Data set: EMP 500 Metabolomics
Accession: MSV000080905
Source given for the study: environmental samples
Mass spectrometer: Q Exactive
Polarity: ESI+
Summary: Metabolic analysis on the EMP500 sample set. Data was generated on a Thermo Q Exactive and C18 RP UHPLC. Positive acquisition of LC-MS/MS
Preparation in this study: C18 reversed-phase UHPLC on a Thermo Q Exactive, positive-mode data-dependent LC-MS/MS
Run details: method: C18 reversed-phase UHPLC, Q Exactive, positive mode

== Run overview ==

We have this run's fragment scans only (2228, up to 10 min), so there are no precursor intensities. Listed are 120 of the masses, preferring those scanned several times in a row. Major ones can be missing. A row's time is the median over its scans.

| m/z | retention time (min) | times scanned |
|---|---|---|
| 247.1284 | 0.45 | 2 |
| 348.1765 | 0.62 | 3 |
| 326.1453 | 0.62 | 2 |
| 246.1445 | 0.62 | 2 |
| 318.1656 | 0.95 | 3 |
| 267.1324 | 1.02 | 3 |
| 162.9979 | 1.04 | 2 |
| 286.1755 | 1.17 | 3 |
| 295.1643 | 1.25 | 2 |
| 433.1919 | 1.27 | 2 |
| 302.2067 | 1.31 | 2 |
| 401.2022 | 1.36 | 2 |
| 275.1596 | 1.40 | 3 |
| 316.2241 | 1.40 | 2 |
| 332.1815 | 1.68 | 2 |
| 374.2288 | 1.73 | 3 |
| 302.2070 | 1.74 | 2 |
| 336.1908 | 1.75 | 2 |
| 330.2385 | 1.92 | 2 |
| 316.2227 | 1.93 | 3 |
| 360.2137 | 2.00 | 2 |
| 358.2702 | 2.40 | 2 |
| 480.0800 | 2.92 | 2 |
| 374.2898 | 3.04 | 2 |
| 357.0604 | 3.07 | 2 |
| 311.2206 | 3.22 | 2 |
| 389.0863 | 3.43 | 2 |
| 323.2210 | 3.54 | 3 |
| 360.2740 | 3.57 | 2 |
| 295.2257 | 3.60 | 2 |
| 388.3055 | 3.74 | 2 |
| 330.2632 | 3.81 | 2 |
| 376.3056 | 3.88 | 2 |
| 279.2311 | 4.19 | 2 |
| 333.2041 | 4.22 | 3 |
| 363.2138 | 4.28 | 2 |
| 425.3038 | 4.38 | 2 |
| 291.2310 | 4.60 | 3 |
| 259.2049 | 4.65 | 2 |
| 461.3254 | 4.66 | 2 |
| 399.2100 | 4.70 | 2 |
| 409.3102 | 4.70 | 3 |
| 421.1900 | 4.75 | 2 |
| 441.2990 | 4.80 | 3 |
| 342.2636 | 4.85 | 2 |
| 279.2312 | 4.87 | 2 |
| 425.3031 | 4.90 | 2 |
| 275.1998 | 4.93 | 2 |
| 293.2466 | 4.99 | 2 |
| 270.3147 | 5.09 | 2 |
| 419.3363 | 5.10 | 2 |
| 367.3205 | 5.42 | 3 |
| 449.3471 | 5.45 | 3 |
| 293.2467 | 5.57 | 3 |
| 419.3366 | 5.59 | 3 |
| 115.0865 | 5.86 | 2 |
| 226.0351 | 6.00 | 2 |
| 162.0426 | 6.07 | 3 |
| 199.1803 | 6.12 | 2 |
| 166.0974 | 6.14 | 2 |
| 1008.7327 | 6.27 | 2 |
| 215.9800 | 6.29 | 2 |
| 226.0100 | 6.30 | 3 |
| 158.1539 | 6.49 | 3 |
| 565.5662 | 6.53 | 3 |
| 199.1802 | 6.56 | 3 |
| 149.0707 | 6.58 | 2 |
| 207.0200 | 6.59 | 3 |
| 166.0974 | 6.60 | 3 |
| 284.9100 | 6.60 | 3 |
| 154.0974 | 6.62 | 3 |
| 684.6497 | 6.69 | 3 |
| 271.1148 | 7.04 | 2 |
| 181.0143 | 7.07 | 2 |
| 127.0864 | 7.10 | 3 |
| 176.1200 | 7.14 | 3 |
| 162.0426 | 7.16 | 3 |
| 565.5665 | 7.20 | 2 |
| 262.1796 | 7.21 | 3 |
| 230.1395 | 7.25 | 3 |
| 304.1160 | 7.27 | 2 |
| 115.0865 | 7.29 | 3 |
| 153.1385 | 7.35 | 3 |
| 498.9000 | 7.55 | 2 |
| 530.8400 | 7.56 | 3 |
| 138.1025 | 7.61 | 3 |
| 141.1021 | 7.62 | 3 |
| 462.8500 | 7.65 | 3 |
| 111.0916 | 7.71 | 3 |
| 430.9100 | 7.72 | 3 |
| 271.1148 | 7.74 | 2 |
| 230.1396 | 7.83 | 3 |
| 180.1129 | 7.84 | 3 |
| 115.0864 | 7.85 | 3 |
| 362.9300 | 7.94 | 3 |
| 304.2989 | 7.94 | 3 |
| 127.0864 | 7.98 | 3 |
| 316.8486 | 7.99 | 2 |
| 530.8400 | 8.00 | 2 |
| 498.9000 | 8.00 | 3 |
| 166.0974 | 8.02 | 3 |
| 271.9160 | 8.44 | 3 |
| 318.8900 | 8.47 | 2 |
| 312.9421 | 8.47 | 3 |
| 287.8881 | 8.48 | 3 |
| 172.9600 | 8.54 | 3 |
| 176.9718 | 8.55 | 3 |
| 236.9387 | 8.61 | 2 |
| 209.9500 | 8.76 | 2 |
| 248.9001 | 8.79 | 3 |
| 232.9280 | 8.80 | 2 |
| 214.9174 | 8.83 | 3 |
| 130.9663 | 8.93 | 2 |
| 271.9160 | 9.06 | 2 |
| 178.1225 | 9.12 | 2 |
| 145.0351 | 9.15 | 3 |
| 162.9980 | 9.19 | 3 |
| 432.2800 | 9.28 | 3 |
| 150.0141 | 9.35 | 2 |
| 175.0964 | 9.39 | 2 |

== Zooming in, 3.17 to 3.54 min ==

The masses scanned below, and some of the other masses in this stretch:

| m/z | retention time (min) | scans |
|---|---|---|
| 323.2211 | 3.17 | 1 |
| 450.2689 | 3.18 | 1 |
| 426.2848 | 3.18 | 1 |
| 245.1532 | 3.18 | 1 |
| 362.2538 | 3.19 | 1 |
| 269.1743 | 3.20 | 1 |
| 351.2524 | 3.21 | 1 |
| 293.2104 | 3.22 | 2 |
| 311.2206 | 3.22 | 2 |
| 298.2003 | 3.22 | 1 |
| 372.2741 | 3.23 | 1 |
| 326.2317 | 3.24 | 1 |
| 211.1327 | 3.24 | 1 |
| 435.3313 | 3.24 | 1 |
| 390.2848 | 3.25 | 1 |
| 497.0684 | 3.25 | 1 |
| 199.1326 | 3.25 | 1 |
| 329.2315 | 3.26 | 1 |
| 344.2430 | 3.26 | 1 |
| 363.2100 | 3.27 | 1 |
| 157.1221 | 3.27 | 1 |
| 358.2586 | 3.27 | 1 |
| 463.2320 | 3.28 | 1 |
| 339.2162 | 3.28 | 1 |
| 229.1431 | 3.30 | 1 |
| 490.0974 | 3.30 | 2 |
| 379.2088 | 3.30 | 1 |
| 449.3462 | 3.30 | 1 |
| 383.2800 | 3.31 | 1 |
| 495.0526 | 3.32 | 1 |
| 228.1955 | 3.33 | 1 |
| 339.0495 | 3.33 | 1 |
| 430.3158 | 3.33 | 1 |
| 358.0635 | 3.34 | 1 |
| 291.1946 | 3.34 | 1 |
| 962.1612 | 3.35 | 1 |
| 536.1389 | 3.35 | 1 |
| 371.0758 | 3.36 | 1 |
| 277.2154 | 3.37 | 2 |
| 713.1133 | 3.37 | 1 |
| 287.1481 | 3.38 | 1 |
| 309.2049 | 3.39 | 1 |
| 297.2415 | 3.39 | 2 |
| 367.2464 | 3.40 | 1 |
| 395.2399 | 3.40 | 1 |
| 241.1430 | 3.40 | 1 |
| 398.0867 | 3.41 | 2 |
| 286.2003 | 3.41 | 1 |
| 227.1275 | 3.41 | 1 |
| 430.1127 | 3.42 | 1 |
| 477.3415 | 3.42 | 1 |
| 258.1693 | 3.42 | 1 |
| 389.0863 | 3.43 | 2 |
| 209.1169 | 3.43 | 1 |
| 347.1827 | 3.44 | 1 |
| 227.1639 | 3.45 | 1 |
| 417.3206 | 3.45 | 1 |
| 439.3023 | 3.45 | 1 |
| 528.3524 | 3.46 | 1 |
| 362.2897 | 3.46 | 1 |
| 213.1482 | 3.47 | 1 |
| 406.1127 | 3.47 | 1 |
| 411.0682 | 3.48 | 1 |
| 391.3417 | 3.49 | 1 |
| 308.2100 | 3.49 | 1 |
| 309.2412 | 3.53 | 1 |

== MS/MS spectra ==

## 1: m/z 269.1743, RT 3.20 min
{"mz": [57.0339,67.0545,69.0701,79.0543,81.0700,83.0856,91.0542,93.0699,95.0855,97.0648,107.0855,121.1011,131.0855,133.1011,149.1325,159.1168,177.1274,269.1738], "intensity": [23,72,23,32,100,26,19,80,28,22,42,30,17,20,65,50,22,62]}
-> Ion formula C15H25O4+; adduct and structure open. (p = 1.00).
Fragment ions: 269.1738: C15H25O4+ (precursor); 177.1274: C12H17O+ (loss of C3H8O3); 159.1168: C12H15+; 149.1325: C11H17+; 133.1011: C10H13+; 131.0855: C10H11+; 121.1011: C9H13+; 107.0855: C8H11+; 97.0648: C6H9O+; 95.0855: C7H11+; 93.0699: C7H9+; 91.0542: C7H7+; 83.0856: C6H11+; 81.0700: C6H9+; 79.0543: C6H7+; 69.0701: C5H9+; 67.0545: C5H7+; 57.0339: C3H5O+

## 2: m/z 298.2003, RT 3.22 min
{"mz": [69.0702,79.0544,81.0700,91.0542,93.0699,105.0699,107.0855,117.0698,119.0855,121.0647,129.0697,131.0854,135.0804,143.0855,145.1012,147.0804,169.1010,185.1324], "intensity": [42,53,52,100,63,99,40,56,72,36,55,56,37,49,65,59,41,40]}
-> Ion formula C16H28NO4+; adduct and structure open. (p = 1.00).
Fragment ions: 185.1324: C14H17+; 169.1010: C13H13+; 147.0804: C10H11O+; 145.1012: C11H13+; 143.0855: C11H11+; 135.0804: C9H11O+; 131.0854: C10H11+; 129.0697: C10H9+; 121.0647: C8H9O+; 119.0855: C9H11+; 117.0698: C9H9+; 107.0855: C8H11+; 105.0699: C8H9+; 93.0699: C7H9+; 91.0542: C7H7+; 81.0700: C6H9+; 79.0544: C6H7+; 69.0702: C5H9+

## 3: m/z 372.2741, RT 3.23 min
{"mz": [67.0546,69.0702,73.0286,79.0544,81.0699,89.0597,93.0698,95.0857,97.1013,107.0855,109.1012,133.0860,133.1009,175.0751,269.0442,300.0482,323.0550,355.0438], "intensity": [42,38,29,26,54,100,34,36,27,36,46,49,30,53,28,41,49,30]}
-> Ion C20H38NO5+, likely [M+NH4]+ of C20H34O5; structure open. (p = 0.95).
Fragment ions: 175.0751: C11H11O2+; 133.1009: C10H13+; 109.1012: C8H13+; 107.0855: C8H11+; 97.1013: C7H13+; 95.0857: C7H11+; 93.0698: C7H9+; 81.0699: C6H9+; 79.0544: C6H7+; 73.0286: C3H5O2+; 69.0702: C5H9+; 67.0546: C5H7+

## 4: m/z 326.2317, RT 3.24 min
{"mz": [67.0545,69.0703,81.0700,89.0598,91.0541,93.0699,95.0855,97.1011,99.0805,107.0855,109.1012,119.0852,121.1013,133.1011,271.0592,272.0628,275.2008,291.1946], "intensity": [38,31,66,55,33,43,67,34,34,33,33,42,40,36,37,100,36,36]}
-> Tentative composition C18H32NO4+. (p = 0.78).
Fragment ions: 291.1946: C18H27O3+ (loss of H2O + NH3); 133.1011: C10H13+; 121.1013: C9H13+; 119.0852: C9H11+; 109.1012: C8H13+; 107.0855: C8H11+; 99.0805: C6H11O+; 97.1011: C7H13+; 95.0855: C7H11+; 93.0699: C7H9+; 91.0541: C7H7+; 81.0700: C6H9+; 69.0703: C5H9+; 67.0545: C5H7+

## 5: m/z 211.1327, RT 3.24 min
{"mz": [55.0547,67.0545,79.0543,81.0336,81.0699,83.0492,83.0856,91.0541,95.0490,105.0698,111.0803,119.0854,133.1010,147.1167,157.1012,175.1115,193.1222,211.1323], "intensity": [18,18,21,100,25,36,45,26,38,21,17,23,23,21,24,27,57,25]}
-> Ion formula C12H19O3+; adduct and structure open. (p = 1.00).
Fragment ions: 211.1323: C12H19O3+ (precursor); 193.1222: C12H17O2+ (loss of H2O); 175.1115: C12H15O+ (loss of 2 H2O); 157.1012: C12H13+ (loss of 3 H2O); 147.1167: C11H15+ (loss of CH2O2 + H2O); 133.1010: C10H13+ (loss of C2H6O3); 119.0854: C9H11+ (loss of C3H8O3); 111.0803: C7H11O+; 105.0698: C8H9+; 95.0490: C6H7O+; 91.0541: C7H7+; 83.0856: C6H11+; 83.0492: C5H7O+; 81.0699: C6H9+; 81.0336: C5H5O+; 79.0543: C6H7+; 67.0545: C5H7+; 55.0547: C4H7+

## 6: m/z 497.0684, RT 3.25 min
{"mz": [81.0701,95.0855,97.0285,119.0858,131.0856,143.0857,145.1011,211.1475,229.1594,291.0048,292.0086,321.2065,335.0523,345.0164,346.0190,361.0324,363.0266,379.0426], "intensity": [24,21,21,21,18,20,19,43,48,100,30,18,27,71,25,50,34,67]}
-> Tentative composition C22H18NaO12+. (p = 0.82).
Fragment ions: 379.0426: C18H12NaO8+; 335.0523: C17H12NaO6+; 145.1011: C11H13+; 143.0857: C11H11+; 131.0856: C10H11+; 119.0858: C9H11+; 97.0285: C5H5O2+; 95.0855: C7H11+; 81.0701: C6H9+

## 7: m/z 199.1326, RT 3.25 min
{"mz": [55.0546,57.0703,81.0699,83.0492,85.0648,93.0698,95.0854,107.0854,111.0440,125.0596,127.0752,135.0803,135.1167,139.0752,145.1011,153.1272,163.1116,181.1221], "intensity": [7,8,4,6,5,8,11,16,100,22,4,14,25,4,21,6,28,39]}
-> Ion formula C11H19O3+; adduct and structure open. (p = 1.00).
Fragment ions: 181.1221: C11H17O2+ (loss of H2O); 163.1116: C11H15O+ (loss of 2 H2O); 153.1272: C10H17O+ (loss of CH2O2); 145.1011: C11H13+ (loss of 3 H2O); 135.1167: C10H15+ (loss of CH2O2 + H2O); 135.0803: C9H11O+; 125.0596: C7H9O2+ (loss of C4H10O); 111.0440: C6H7O2+ (loss of C5H12O); 107.0854: C8H11+ (loss of C3H8O3); 95.0854: C7H11+; 93.0698: C7H9+; 85.0648: C5H9O+; 83.0492: C5H7O+; 57.0703: C4H9+; 55.0546: C4H7+

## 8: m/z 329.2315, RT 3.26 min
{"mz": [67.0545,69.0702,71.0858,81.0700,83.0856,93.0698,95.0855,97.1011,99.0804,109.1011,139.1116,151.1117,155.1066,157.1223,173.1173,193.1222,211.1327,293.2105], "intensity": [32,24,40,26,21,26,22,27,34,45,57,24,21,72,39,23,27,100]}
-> Ion C18H33O5+, likely [M+H]+ of C18H32O5; structure open. (p = 0.83).
Fragment ions: 293.2105: C18H29O3+ (loss of 2 H2O); 211.1327: C12H19O3+; 173.1173: C9H17O3+; 157.1223: C9H17O2+; 155.1066: C9H15O2+; 151.1117: C10H15O+; 139.1116: C9H15O+; 109.1011: C8H13+; 99.0804: C6H11O+; 97.1011: C7H13+; 95.0855: C7H11+; 93.0698: C7H9+; 83.0856: C6H11+; 81.0700: C6H9+; 71.0858: C5H11+; 69.0702: C5H9+; 67.0545: C5H7+

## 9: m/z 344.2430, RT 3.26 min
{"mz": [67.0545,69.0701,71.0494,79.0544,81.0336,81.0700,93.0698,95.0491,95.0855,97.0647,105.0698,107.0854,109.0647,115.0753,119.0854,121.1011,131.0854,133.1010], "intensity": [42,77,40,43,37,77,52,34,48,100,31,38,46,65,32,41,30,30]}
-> Ion formula C18H34NO5+; adduct and structure open. (p = 1.00).
Fragment ions: 133.1010: C10H13+; 131.0854: C10H11+; 121.1011: C9H13+; 119.0854: C9H11+; 115.0753: C6H11O2+; 109.0647: C7H9O+; 107.0854: C8H11+; 105.0698: C8H9+; 97.0647: C6H9O+; 95.0855: C7H11+; 95.0491: C6H7O+; 93.0698: C7H9+; 81.0700: C6H9+; 81.0336: C5H5O+; 79.0544: C6H7+; 71.0494: C4H7O+; 69.0701: C5H9+; 67.0545: C5H7+

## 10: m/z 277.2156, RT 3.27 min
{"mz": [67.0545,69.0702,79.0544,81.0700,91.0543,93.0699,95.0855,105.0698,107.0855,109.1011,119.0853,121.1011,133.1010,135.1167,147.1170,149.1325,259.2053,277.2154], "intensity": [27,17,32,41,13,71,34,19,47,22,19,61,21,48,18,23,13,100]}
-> Ion formula C18H29O2+; adduct and structure open. (p = 1.00).
Fragment ions: 277.2154: C18H29O2+ (precursor); 259.2053: C18H27O+ (loss of H2O); 149.1325: C11H17+; 147.1170: C11H15+; 135.1167: C10H15+; 133.1010: C10H13+; 121.1011: C9H13+; 119.0853: C9H11+; 109.1011: C8H13+; 107.0855: C8H11+; 105.0698: C8H9+; 95.0855: C7H11+; 93.0699: C7H9+; 91.0543: C7H7+; 81.0700: C6H9+; 79.0544: C6H7+; 69.0702: C5H9+; 67.0545: C5H7+

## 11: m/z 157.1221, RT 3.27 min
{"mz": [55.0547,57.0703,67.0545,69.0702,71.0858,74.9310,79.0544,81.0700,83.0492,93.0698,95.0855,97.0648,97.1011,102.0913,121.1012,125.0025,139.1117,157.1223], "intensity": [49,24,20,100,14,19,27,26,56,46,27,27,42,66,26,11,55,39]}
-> Ion formula C9H17O2+; adduct and structure open. (p = 1.00).
Fragment ions: 157.1223: C9H17O2+ (precursor); 139.1117: C9H15O+ (loss of H2O); 121.1012: C9H13+ (loss of 2 H2O); 97.1011: C7H13+ (loss of C2H4O2); 97.0648: C6H9O+ (loss of C3H8O); 95.0855: C7H11+ (loss of C2H6O2); 93.0698: C7H9+; 83.0492: C5H7O+ (loss of C4H10O); 81.0700: C6H9+ (loss of C3H8O2); 79.0544: C6H7+; 71.0858: C5H11+ (loss of C4H6O2); 69.0702: C5H9+ (loss of C4H8O2); 67.0545: C5H7+ (loss of C4H10O2); 57.0703: C4H9+; 55.0547: C4H7+

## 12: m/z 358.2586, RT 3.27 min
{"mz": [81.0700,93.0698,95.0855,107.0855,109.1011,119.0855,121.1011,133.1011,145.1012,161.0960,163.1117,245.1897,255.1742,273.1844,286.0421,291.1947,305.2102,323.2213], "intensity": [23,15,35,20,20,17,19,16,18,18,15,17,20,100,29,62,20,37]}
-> Ion C19H36NO5+, likely [M+NH4]+ of C19H32O5; structure open. (p = 0.98). Likely class: Fatty Acyls.
Fragment ions: 323.2213: C19H31O4+ (loss of H2O + NH3); 305.2102: C19H29O3+ (loss of 2 H2O + NH3); 291.1947: C18H27O3+; 273.1844: C18H25O2+; 255.1742: C18H23O+; 245.1897: C17H25O+; 163.1117: C11H15O+; 161.0960: C11H13O+; 145.1012: C11H13+; 133.1011: C10H13+; 121.1011: C9H13+; 119.0855: C9H11+; 109.1011: C8H13+; 107.0855: C8H11+; 95.0855: C7H11+; 93.0698: C7H9+; 81.0700: C6H9+

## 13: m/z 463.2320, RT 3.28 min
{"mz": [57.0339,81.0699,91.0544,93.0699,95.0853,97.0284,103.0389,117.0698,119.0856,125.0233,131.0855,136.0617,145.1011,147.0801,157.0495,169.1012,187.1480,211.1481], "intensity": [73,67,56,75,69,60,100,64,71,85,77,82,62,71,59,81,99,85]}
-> Tentative composition C25H35O8+. (p = 0.81).
Fragment ions: 211.1481: C16H19+; 187.1480: C14H19+; 169.1012: C13H13+; 157.0495: C7H9O4+; 147.0801: C10H11O+; 145.1011: C11H13+; 131.0855: C10H11+; 125.0233: C6H5O3+; 119.0856: C9H11+; 117.0698: C9H9+; 103.0389: C4H7O3+; 97.0284: C5H5O2+; 95.0853: C7H11+; 93.0699: C7H9+; 91.0544: C7H7+; 81.0699: C6H9+; 57.0339: C3H5O+

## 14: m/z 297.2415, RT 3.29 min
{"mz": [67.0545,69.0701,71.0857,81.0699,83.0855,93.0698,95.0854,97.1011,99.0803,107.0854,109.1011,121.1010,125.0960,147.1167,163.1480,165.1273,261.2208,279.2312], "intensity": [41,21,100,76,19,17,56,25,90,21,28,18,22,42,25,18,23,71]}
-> Ion formula C18H33O3+; adduct and structure open. (p = 1.00).
Fragment ions: 279.2312: C18H31O2+ (loss of H2O); 261.2208: C18H29O+ (loss of 2 H2O); 165.1273: C11H17O+; 163.1480: C12H19+; 147.1167: C11H15+; 125.0960: C8H13O+; 121.1010: C9H13+; 109.1011: C8H13+; 107.0854: C8H11+; 99.0803: C6H11O+; 97.1011: C7H13+; 95.0854: C7H11+; 93.0698: C7H9+; 83.0855: C6H11+; 81.0699: C6H9+; 71.0857: C5H11+; 69.0701: C5H9+; 67.0545: C5H7+

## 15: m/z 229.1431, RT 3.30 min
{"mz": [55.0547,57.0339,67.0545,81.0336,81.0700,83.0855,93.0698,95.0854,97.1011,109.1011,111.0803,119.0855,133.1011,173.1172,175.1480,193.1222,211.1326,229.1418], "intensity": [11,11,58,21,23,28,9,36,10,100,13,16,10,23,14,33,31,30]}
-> Ion formula C12H21O4+; adduct and structure open. (p = 1.00).
Fragment ions: 229.1418: C12H21O4+ (precursor); 211.1326: C12H19O3+ (loss of H2O); 193.1222: C12H17O2+ (loss of 2 H2O); 173.1172: C9H17O3+ (loss of C3H4O); 133.1011: C10H13+; 119.0855: C9H11+; 111.0803: C7H11O+; 109.1011: C8H13+; 97.1011: C7H13+; 95.0854: C7H11+; 93.0698: C7H9+; 83.0855: C6H11+; 81.0700: C6H9+; 81.0336: C5H5O+; 67.0545: C5H7+; 57.0339: C3H5O+; 55.0547: C4H7+

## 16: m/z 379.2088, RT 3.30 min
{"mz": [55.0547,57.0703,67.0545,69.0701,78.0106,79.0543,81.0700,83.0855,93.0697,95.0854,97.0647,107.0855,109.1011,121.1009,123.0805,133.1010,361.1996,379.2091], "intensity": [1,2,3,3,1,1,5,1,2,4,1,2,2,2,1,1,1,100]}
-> C21H31O6+ fits the precursor's mass; [M+H]+ of C21H30O6. Structure not assigned.
Fragment ions: 379.2091: C21H31O6+ (precursor); 361.1996: C21H29O5+ (loss of H2O); 133.1010: C10H13+; 123.0805: C8H11O+; 121.1009: C9H13+; 109.1011: C8H13+; 107.0855: C8H11+; 97.0647: C6H9O+; 95.0854: C7H11+; 93.0697: C7H9+; 83.0855: C6H11+; 81.0700: C6H9+; 79.0543: C6H7+; 69.0701: C5H9+; 67.0545: C5H7+; 57.0703: C4H9+; 55.0547: C4H7+

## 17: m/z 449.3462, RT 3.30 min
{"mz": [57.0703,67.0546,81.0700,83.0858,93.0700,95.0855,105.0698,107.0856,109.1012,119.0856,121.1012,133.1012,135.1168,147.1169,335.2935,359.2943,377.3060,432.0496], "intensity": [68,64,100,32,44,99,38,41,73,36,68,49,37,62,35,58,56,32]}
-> Ion formula C24H49O7+; adduct and structure open. Another ion of the same compound would help confirm this. (p = 0.92).
Fragment ions: 377.3060: C24H41O3+; 359.2943: C24H39O2+; 335.2935: C22H39O2+; 147.1169: C11H15+; 135.1168: C10H15+; 133.1012: C10H13+; 121.1012: C9H13+; 119.0856: C9H11+; 109.1012: C8H13+; 107.0856: C8H11+; 105.0698: C8H9+; 95.0855: C7H11+; 93.0700: C7H9+; 83.0858: C6H11+; 81.0700: C6H9+; 67.0546: C5H7+; 57.0703: C4H9+

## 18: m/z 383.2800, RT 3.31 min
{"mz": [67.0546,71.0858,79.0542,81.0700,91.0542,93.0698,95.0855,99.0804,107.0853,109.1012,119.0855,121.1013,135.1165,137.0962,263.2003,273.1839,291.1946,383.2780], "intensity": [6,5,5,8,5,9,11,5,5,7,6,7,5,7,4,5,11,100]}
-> Ion C22H39O5+, likely [M+H]+ of C22H38O5; structure open. (p = 0.73).
Fragment ions: 383.2780: C22H39O5+ (precursor); 263.2003: C17H27O2+; 137.0962: C9H13O+; 135.1165: C10H15+; 121.1013: C9H13+; 119.0855: C9H11+; 109.1012: C8H13+; 107.0853: C8H11+; 99.0804: C6H11O+; 95.0855: C7H11+; 93.0698: C7H9+; 91.0542: C7H7+; 81.0700: C6H9+; 79.0542: C6H7+; 71.0858: C5H11+; 67.0546: C5H7+

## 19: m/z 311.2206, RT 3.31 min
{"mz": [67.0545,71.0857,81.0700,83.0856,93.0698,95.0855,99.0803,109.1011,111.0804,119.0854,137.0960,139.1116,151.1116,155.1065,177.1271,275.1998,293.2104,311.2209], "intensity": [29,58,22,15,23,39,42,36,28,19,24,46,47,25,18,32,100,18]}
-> Appears at about the same time as scan 8, and together they fit one molecule, C18H32O5, as [M+H]+ there and [M+H-H2O]+ here. That would make the ion C18H31O4+.
Fragment ions: 311.2209: C18H31O4+ (precursor); 293.2104: C18H29O3+ (loss of H2O); 275.1998: C18H27O2+ (loss of 2 H2O); 177.1271: C12H17O+; 151.1116: C10H15O+; 137.0960: C9H13O+; 119.0854: C9H11+; 111.0804: C7H11O+; 109.1011: C8H13+; 99.0803: C6H11O+; 95.0855: C7H11+; 93.0698: C7H9+; 83.0856: C6H11+; 81.0700: C6H9+; 71.0857: C5H11+; 67.0545: C5H7+

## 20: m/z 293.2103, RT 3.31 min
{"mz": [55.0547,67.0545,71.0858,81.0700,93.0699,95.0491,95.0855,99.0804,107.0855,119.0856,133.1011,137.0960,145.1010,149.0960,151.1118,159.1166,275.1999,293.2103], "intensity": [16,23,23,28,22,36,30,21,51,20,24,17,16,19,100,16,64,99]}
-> Elutes with scan 8, and together they fit one molecule, C18H32O5, as [M+H]+ there and [M+H-2H2O]+ here. That would make the ion C18H29O3+.
Fragment ions: 293.2103: C18H29O3+ (precursor); 275.1999: C18H27O2+ (loss of H2O); 159.1166: C12H15+; 151.1118: C10H15O+; 149.0960: C10H13O+; 145.1010: C11H13+; 137.0960: C9H13O+; 133.1011: C10H13+; 119.0856: C9H11+; 107.0855: C8H11+; 99.0804: C6H11O+; 95.0855: C7H11+; 95.0491: C6H7O+; 93.0699: C7H9+; 81.0700: C6H9+; 71.0858: C5H11+; 67.0545: C5H7+; 55.0547: C4H7+

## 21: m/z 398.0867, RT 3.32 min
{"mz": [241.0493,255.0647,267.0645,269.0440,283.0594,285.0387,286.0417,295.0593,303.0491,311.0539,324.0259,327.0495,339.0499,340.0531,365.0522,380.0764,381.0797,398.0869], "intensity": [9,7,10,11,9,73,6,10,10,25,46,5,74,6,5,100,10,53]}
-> Ion formula C20H16NO8+; adduct and structure open. (p = 0.95).
Fragment ions: 398.0869: C20H16NO8+ (precursor); 380.0764: C20H14NO7+ (loss of H2O); 339.0499: C18H11O7+ (loss of C2H5NO); 327.0495: C17H11O7+ (loss of C3H5NO); 311.0539: C17H11O6+ (loss of C3H5NO2); 303.0491: C15H11O7+ (loss of C5H5NO); 295.0593: C17H11O5+; 285.0387: C15H9O6+; 283.0594: C16H11O5+; 269.0440: C15H9O5+; 267.0645: C16H11O4+; 255.0647: C15H11O4+; 241.0493: C14H9O4+

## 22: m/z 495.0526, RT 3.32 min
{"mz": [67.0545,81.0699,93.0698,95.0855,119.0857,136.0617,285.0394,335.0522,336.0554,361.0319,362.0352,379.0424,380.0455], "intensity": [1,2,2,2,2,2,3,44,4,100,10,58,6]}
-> Fumarprotocetraric Acid, Cc1cc(O)c(C=O)c2c1C(=O)Oc1c(COC(=O)C=CC(=O)O)c(O)c(C(=O)O)c(C)c1O2; C22H16O12, [M+Na]+. No standard was run. (p = 0.93). Likely class: Depsides and depsidones.
Structure candidates for C22H16O12 [M+Na]+, most likely first: Fumarprotocetraric Acid, Cc1cc(O)c(C=O)c2c1C(=O)Oc1c(COC(=O)C=CC(=O)O)c(O)c(C(=O)O)c(C)c1O2, p=93%; Cc1cc(O)c(C=O)c2c1C(=O)Oc1c(CC(=O)OC=CC(=O)O)c(O)c(C(=O)O)c(C)c1O2, p=5%; other, p=2%
Fragment ions: 379.0424: C18H12NaO8+; 361.0319: C18H10NaO7+; 335.0522: C17H12NaO6+

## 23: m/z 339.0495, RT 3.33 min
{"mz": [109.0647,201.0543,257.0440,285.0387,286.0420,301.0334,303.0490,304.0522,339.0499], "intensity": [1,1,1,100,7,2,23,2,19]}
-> Tentative composition C18H11O7+. (p = 0.78).
Fragment ions: 339.0499: C18H11O7+ (precursor); 285.0387: C15H9O6+ (loss of C3H2O)

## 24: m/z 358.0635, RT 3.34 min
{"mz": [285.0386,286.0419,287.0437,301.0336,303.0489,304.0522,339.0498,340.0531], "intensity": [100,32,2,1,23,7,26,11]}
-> Tentative composition C18H13O8+. What was isolated is the M+1 isotope of that ion. (p = 0.67)

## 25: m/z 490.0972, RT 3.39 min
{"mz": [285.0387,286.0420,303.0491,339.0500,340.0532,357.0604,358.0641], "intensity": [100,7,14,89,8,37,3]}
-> Appears at about the same time as scan 22, and together they fit one molecule, C22H16O12, as [M+Na]+ there and [M+NH4]+ here. Likely Fumarprotocetraric Acid, Cc1cc(O)c(C=O)c2c1C(=O)Oc1c(COC(=O)C=CC(=O)O)c(O)c(C(=O)O)c(C)c1O2 (C22H16O12, [M+NH4]+). (p = 0.87). Likely class: Depsides and depsidones.
Structure candidates, most likely first: Fumarprotocetraric Acid, Cc1cc(O)c(C=O)c2c1C(=O)Oc1c(COC(=O)C=CC(=O)O)c(O)c(C(=O)O)c(C)c1O2 as [M+NH4]+, p=87%; Cc1cc(O)c(C=O)c2c1C(=O)Oc1c(CO)c(O)c(C(=O)NC(CC(=O)O)C(=O)O)c(C)c1O2 as [M+H]+ (in silico), p=3%; other, p=10%
Fragment ions: 357.0604: C18H13O8+; 339.0500: C18H11O7+; 303.0491: C15H11O7+; 285.0387: C15H9O6+

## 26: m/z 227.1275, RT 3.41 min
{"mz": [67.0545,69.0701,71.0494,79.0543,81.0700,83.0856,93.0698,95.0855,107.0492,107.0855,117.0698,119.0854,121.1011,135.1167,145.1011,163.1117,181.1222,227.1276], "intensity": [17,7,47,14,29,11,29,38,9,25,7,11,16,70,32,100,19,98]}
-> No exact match. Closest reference: Dodecanedioic acid, O=C(O)CCCCCCCCCCC(=O)O ([M+H]+ 231.1591), shifted by -4.0313 (-H4). So [M+H]+ of C12H18O4. Suggests four fewer hydrogens (two more double bonds or rings). The link is tentative.
Fragment ions: 227.1276: C12H19O4+ (precursor); 181.1222: C11H17O2+ (loss of CH2O2); 163.1117: C11H15O+ (loss of CH2O2 + H2O); 145.1011: C11H13+; 135.1167: C10H15+ (loss of C2H4O4); 121.1011: C9H13+; 119.0854: C9H11+; 117.0698: C9H9+; 107.0855: C8H11+; 107.0492: C7H7O+; 95.0855: C7H11+; 93.0698: C7H9+; 83.0856: C6H11+; 81.0700: C6H9+; 79.0543: C6H7+; 71.0494: C4H7O+; 69.0701: C5H9+; 67.0545: C5H7+

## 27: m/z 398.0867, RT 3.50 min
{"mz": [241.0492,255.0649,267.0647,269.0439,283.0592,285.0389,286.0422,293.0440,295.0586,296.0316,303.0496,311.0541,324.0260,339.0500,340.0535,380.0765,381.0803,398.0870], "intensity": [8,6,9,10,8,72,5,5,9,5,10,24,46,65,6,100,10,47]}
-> Ion formula C20H16NO8+; adduct and structure open. (p = 0.95).
Fragment ions: 398.0870: C20H16NO8+ (precursor); 380.0765: C20H14NO7+ (loss of H2O); 339.0500: C18H11O7+ (loss of C2H5NO); 311.0541: C17H11O6+ (loss of C3H5NO2); 303.0496: C15H11O7+ (loss of C5H5NO); 295.0586: C17H11O5+; 293.0440: C17H9O5+; 285.0389: C15H9O6+; 283.0592: C16H11O5+; 269.0439: C15H9O5+; 267.0647: C16H11O4+; 255.0649: C15H11O4+; 241.0492: C14H9O4+

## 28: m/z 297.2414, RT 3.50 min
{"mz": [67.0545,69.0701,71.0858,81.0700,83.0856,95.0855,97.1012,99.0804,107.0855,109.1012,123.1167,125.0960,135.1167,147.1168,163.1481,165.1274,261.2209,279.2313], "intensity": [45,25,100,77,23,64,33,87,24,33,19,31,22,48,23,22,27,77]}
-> Ion formula C18H33O3+; adduct and structure open. (p = 1.00).
Fragment ions: 279.2313: C18H31O2+ (loss of H2O); 261.2209: C18H29O+ (loss of 2 H2O); 165.1274: C11H17O+; 163.1481: C12H19+; 147.1168: C11H15+; 135.1167: C10H15+; 125.0960: C8H13O+; 123.1167: C9H15+; 109.1012: C8H13+; 107.0855: C8H11+; 99.0804: C6H11O+; 97.1012: C7H13+; 95.0855: C7H11+; 83.0856: C6H11+; 81.0700: C6H9+; 71.0858: C5H11+; 69.0701: C5H9+; 67.0545: C5H7+

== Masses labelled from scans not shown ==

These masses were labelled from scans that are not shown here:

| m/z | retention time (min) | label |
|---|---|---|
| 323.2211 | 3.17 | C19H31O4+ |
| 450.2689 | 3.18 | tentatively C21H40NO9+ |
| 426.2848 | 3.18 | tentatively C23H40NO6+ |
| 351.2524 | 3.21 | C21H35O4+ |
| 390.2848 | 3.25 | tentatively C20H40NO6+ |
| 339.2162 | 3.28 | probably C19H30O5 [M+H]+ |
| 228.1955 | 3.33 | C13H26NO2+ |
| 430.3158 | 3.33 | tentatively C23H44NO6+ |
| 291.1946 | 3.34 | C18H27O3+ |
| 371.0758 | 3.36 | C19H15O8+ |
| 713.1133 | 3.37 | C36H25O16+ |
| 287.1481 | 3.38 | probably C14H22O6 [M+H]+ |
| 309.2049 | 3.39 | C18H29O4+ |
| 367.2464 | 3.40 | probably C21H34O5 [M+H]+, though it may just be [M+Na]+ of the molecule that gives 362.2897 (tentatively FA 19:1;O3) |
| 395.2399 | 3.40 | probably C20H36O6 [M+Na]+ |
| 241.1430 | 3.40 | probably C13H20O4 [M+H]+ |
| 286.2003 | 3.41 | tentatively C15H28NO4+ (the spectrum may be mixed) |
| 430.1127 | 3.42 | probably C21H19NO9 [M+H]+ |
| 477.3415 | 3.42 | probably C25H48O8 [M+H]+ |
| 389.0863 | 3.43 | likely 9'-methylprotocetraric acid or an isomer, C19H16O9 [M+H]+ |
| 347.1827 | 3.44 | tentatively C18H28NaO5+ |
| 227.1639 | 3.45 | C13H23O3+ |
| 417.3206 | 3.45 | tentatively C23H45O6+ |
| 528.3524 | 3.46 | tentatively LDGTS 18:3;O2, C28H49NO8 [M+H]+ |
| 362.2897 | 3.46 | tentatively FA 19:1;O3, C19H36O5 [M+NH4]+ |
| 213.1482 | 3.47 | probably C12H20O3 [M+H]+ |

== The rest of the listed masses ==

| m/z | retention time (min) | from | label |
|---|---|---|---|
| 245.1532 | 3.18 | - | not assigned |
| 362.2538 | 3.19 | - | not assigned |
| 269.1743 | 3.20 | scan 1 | C15H25O4+ |
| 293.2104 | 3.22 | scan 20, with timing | probably [M+H-2H2O]+ of the molecule that gives 329.2315 (C18H32O5) |
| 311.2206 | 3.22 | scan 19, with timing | probably [M+H-H2O]+ of the molecule that gives 329.2315 (C18H32O5) |
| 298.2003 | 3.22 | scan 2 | C16H28NO4+ |
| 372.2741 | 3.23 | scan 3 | probably C20H34O5 [M+NH4]+ |
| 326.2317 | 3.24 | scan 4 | tentatively C18H32NO4+ |
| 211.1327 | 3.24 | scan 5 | C12H19O3+ |
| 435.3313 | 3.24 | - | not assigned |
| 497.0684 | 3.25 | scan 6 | tentatively C22H18NaO12+ |
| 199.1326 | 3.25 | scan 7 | C11H19O3+ |
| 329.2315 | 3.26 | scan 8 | probably C18H32O5 [M+H]+ |
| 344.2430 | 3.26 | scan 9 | C18H34NO5+ |
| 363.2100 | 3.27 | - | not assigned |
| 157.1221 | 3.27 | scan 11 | C9H17O2+ |
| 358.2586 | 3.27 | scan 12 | probably C19H32O5 [M+NH4]+ |
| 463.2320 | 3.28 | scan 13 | tentatively C25H35O8+ |
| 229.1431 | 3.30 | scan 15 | C12H21O4+ |
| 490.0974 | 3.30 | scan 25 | likely Fumarprotocetraric Acid, C22H16O12 [M+NH4]+ |
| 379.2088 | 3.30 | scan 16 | probably C21H30O6 [M+H]+ |
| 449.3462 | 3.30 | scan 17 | probably C24H49O7+ |
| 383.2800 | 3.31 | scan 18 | probably C22H38O5 [M+H]+ |
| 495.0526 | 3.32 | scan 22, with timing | probably [M+Na]+ of the molecule that gives 490.0974 (likely Fumarprotocetraric Acid) |
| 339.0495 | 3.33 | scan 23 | tentatively C18H11O7+ |
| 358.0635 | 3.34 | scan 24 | perhaps an isotope peak of C18H13O8+ |
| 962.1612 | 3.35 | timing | probably [2M+NH4]+ of the molecule that gives 490.0974 (likely Fumarprotocetraric Acid) |
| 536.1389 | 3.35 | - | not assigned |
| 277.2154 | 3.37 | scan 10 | C18H29O2+ |
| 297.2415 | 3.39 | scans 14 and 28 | C18H33O3+ |
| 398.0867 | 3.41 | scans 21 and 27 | C20H16NO8+ |
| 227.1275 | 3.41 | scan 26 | probably C12H18O4 [M+H]+ |
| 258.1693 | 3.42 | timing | probably [M+NH4]+ of the molecule that gives 241.1430 (C13H20O4) |
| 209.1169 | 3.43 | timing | probably [M+H-H2O]+ of the molecule that gives 227.1275 (C12H18O4) |
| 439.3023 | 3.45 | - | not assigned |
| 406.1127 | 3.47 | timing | probably [M+NH4]+ of the molecule that gives 389.0863 (likely 9'-methylprotocetraric acid or an isomer) |
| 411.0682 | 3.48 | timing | probably [M+Na]+ of the molecule that gives 389.0863 (likely 9'-methylprotocetraric acid or an isomer) |
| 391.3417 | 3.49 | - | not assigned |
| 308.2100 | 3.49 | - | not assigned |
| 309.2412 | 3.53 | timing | probably [M+H-2H2O]+ of the molecule that gives 362.2897 (tentatively FA 19:1;O3) |

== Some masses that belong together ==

- At 3.26 min, 3 masses probably come from one molecule, C18H32O5: 329.2315 [M+H]+, 311.2206 [M+H-H2O]+ and 293.2104 [M+H-2H2O]+.
- At 3.30 min, 3 masses probably come from one molecule, likely Fumarprotocetraric Acid (C22H16O12): 490.0974 [M+NH4]+, 495.0526 [M+Na]+ and 962.1612 [2M+NH4]+.
- At 3.40 min, 2 masses probably come from one molecule, C13H20O4: 241.1430 [M+H]+ and 258.1693 [M+NH4]+.
- At 3.41 min, 2 masses probably come from one molecule, C12H18O4: 227.1275 [M+H]+ and 209.1169 [M+H-H2O]+.
- At 3.43 min, 3 masses probably come from one molecule, likely 9'-methylprotocetraric acid or an isomer (C19H16O9): 389.0863 [M+H]+, 411.0682 [M+Na]+ and 406.1127 [M+NH4]+.
- At 3.46 min, 2 masses probably come from one molecule, tentatively FA 19:1;O3 (C19H36O5): 362.2897 [M+NH4]+ and 309.2412 [M+H-2H2O]+.